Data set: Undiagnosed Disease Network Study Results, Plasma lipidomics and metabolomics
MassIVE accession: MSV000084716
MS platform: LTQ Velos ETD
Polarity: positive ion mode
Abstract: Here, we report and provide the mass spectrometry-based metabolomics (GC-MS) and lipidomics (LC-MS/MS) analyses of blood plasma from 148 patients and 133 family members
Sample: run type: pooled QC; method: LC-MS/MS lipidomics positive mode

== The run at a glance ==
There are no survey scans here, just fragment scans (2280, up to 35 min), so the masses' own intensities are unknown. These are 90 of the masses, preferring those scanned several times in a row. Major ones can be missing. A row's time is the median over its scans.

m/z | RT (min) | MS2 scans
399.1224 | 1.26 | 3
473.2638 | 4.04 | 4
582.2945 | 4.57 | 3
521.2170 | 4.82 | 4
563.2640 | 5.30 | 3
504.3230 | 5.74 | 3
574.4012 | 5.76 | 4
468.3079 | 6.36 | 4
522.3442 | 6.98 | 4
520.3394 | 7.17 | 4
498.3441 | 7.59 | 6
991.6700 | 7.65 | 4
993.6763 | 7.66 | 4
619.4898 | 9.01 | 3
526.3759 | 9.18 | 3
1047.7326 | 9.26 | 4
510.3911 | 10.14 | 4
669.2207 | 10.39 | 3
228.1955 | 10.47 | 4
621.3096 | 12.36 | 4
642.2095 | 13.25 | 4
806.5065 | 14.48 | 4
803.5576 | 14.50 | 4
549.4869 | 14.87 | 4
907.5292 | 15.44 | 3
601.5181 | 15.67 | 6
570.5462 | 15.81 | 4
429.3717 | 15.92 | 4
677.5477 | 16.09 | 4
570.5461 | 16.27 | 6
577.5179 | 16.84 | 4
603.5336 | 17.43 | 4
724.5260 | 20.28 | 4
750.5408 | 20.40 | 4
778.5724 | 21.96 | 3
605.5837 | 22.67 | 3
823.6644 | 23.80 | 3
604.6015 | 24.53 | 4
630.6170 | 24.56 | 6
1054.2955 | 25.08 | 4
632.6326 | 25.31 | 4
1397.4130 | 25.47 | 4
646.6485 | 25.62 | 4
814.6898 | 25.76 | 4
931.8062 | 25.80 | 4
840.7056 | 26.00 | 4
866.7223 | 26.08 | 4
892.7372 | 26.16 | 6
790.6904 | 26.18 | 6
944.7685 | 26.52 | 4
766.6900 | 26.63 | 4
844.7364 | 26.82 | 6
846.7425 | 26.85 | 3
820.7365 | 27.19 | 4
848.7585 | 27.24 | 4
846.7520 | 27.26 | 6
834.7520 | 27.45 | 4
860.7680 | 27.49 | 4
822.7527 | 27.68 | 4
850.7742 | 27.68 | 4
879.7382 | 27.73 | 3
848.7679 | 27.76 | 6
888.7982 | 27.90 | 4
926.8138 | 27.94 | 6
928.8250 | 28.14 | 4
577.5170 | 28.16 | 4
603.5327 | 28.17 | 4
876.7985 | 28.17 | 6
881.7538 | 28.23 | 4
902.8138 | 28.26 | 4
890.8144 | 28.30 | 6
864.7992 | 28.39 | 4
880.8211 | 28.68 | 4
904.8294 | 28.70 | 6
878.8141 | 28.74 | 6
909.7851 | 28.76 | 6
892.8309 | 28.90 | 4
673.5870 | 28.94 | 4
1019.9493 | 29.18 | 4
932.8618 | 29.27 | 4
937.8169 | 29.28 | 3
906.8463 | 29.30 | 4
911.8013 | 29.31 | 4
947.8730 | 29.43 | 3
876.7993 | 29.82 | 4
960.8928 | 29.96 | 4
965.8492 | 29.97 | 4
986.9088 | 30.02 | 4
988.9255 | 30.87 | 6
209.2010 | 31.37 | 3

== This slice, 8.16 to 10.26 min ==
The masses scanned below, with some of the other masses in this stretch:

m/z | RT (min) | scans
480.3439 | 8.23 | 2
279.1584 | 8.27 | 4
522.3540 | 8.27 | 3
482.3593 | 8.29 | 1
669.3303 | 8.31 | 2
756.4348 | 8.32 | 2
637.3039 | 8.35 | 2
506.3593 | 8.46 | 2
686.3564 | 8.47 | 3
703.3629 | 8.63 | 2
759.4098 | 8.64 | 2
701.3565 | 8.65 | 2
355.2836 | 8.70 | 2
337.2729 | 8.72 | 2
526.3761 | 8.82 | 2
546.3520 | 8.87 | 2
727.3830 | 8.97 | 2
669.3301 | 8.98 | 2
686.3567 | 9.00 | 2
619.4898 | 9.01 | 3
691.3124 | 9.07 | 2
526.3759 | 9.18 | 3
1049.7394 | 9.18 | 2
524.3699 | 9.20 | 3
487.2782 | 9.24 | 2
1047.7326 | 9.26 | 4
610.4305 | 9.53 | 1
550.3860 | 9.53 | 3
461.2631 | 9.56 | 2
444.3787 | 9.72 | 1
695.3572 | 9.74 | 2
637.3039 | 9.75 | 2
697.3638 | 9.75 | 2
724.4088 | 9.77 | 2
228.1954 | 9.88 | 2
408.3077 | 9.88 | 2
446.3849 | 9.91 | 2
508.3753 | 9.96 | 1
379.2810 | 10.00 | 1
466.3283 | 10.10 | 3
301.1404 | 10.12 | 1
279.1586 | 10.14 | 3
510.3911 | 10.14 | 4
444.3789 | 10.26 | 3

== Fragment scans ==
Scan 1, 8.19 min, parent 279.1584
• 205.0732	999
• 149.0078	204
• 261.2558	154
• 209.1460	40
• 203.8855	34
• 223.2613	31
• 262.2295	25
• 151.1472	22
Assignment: Composition C16H23O4+; not identified further. A better scan would help confirm this. Some main peaks are unassigned, so the spectrum may be mixed.

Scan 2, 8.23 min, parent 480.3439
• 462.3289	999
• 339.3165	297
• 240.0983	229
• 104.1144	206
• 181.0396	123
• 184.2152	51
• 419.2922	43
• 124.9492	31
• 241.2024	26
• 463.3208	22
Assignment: Best ion formula, uncertain: C24H51NO6P+. A better scan would help confirm this.

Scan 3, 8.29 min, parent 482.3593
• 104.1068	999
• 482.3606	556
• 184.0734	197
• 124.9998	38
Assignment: Probably LPC O-16:0, C24H52NO6P, as [M+H]+.
Peak formulas, by exact mass: m/z 104.1068 C5H14NO+ | m/z 184.0734 C5H15NO4P+ | m/z 482.3606 C24H53NO6P+ (precursor)

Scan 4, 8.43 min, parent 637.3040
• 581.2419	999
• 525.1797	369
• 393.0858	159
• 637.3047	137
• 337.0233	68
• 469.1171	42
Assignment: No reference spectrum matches. Candidate ion formulas, none certain: C29H49O15+ 0.68. Top candidate: [M+H]+ of C29H48O15. If C29H49O15+: fragment formulas: 581.2419 C25H41O15+, 525.1797 C21H33O15+, 469.1171 C17H25O15+, 393.0858 C11H21O15+. Losses from the precursor: C4H8 to 581.2419.

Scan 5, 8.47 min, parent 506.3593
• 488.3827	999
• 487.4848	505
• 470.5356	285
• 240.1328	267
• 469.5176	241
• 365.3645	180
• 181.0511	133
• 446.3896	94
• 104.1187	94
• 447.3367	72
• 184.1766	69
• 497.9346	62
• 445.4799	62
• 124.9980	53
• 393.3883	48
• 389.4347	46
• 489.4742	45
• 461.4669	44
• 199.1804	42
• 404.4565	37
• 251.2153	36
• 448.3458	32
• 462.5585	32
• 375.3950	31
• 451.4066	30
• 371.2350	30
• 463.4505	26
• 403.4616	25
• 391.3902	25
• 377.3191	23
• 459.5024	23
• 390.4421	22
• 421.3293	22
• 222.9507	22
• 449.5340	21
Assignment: Composition C26H53NO6P+; not identified further. A better scan would help confirm this. Some main peaks are unassigned, so the spectrum may be mixed.

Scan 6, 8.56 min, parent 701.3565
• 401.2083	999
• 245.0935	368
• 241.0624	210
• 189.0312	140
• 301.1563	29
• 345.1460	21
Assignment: Best ion formula, uncertain: C35H59O10P2+.
Peak formulas, by exact mass: m/z 189.0312 C7H10O4P+ | m/z 241.0624 C11H14O4P+ | m/z 245.0935 C11H18O4P+ | m/z 401.2083 C20H34O6P+

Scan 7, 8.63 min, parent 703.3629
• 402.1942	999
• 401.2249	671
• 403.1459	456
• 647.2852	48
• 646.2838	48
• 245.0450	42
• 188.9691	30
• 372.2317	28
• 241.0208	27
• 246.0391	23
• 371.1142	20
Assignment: Best ion formula, uncertain: C35H59O10P2+. What was isolated is the M+2 isotope of that ion.

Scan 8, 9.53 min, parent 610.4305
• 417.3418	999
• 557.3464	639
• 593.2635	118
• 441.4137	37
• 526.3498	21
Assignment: Composition C34H60NO8+; not identified further. A better scan would help confirm this.

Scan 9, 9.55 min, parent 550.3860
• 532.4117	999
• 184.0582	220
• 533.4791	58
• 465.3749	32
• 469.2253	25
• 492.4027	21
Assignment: Best ion formula, uncertain: C28H57NO7P+. A better scan would help confirm this. Some main peaks are unassigned, so the spectrum may be mixed.

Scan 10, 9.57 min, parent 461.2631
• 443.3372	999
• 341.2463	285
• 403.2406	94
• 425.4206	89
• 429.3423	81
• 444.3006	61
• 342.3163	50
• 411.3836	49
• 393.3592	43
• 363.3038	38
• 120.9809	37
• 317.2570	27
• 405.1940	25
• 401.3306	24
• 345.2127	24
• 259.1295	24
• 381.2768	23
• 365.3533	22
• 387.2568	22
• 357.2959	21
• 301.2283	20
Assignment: Composition C21H43NaO7P+; not identified further. A better scan would help confirm this. Some main peaks are unassigned, so the spectrum may be mixed.

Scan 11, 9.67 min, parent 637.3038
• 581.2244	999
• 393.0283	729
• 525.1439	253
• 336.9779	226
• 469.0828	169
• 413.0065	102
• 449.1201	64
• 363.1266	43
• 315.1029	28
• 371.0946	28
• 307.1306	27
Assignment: Best ion formula, uncertain: C33H51O8P2+. A better scan would help confirm this.

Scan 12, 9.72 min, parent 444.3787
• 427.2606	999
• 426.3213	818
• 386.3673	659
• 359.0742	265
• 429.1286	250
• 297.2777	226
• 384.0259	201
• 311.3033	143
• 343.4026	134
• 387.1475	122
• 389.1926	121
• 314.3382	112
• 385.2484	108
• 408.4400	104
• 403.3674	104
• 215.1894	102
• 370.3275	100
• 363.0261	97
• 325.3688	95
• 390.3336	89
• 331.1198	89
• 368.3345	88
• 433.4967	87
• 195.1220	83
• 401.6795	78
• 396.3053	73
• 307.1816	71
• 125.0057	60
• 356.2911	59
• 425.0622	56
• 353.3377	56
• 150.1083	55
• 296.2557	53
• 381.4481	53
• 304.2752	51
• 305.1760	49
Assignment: Likely siloxane background ion. A better scan would help confirm this.

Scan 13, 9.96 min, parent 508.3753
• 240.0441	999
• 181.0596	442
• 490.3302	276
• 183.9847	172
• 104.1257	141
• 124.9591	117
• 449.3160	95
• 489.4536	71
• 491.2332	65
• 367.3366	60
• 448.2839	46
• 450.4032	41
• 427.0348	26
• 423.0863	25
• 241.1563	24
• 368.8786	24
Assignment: Best ion formula, uncertain: C26H55NO6P+.

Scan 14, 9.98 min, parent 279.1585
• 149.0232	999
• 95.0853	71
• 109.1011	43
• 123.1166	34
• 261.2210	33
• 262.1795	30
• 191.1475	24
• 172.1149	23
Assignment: [M+H]+ of C16H22O4; a weak lead is Dibutyl phthalate, CCCCOC(=O)c1ccccc1C(=O)OCCCC or something close to it. Class: Benzene and substituted derivatives.
Peak formulas, by exact mass: m/z 95.0853 C7H11+ | m/z 109.1011 C8H13+ | m/z 149.0232 C8H5O3+

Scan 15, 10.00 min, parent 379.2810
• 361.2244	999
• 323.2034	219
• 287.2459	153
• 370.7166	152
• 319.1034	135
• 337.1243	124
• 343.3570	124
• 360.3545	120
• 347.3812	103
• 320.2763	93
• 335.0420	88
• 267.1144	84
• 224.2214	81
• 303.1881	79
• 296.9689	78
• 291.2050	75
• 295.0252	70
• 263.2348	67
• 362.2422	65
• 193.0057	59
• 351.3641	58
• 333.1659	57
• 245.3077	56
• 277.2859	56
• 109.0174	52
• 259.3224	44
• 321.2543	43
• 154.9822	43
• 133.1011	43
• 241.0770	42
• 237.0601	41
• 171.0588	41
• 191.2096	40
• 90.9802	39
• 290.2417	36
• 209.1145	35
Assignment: Composition C21H40NaO4+; not identified further. Another ion of the same compound would help confirm this.

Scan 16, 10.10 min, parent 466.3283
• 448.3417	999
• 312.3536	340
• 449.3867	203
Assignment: Composition C23H49NO6P+; not identified further. A better scan would help confirm this. Some main peaks are unassigned, so the spectrum may be mixed.

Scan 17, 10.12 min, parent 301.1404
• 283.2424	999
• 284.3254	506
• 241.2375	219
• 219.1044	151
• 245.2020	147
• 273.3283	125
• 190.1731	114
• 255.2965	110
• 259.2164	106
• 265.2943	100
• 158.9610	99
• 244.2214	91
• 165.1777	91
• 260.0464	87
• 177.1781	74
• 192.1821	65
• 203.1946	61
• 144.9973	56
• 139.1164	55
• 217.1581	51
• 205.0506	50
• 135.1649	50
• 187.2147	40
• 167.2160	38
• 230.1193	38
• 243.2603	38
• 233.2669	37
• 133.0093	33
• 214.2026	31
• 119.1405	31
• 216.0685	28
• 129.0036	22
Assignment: Best ion formula, uncertain: C16H22NaO4+. A better scan would help confirm this. Some main peaks are unassigned, so the spectrum may be mixed.

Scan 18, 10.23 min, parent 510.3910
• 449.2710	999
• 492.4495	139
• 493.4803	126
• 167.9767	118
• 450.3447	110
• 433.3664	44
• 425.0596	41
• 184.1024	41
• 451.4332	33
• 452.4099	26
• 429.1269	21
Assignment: Composition C26H57NO6P+; not identified further. A better scan would help confirm this. Some main peaks are unassigned, so the spectrum may be mixed.

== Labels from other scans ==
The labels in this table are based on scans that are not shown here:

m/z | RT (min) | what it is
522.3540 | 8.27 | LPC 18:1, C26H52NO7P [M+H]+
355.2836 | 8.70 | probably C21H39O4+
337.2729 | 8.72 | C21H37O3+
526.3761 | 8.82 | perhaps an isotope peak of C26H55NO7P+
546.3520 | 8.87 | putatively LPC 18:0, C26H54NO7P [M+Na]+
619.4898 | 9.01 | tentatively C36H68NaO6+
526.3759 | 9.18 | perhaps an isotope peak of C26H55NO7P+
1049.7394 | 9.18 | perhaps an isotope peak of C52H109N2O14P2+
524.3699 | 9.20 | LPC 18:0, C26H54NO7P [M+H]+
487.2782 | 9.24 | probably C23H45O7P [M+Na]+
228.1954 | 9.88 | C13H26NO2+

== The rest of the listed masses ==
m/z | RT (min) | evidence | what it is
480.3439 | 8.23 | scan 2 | tentatively C24H51NO6P+
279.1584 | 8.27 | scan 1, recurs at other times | probably C16H23O4+ (the spectrum may be mixed) (perhaps background, or a peak's tail)
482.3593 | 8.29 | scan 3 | likely LPC O-16:0, C24H52NO6P [M+H]+
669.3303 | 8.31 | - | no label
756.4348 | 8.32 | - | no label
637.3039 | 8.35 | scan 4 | no label
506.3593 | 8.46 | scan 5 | probably C26H53NO6P+ (the spectrum may be mixed)
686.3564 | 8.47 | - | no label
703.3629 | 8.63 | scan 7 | perhaps an isotope peak of C35H59O10P2+
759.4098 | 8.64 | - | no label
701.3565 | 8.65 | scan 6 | tentatively C35H59O10P2+
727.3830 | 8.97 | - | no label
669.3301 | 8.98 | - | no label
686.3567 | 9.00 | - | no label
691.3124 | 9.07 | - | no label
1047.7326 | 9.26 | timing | probably [2M+H]+ of the molecule that gives 524.3699 (LPC 18:0)
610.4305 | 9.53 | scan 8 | probably C34H60NO8+
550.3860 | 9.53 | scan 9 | tentatively C28H57NO7P+ (the spectrum may be mixed)
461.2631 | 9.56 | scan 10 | probably C21H43NaO7P+ (the spectrum may be mixed)
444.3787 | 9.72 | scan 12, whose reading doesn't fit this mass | no label
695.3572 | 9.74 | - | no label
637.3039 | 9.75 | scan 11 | tentatively C33H51O8P2+
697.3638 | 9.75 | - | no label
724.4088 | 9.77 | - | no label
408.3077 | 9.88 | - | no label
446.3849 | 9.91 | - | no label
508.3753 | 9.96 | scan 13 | tentatively C26H55NO6P+
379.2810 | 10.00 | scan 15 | probably C21H40NaO4+
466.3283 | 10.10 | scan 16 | probably C23H49NO6P+ (the spectrum may be mixed)
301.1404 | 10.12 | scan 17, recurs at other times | tentatively C16H22NaO4+ (the spectrum may be mixed) (perhaps background, or a peak's tail)
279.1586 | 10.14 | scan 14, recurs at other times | tentatively Dibutyl phthalate or an isomer, C16H22O4 [M+H]+, usually a lab contaminant (perhaps background, or a peak's tail)
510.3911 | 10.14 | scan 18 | probably C26H57NO6P+ (the spectrum may be mixed)
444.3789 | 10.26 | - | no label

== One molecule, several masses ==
- At 9.20 min, 2 masses probably come from one molecule, LPC 18:0 (C26H54NO7P): 524.3699 [M+H]+ and 1047.7326 [2M+H]+.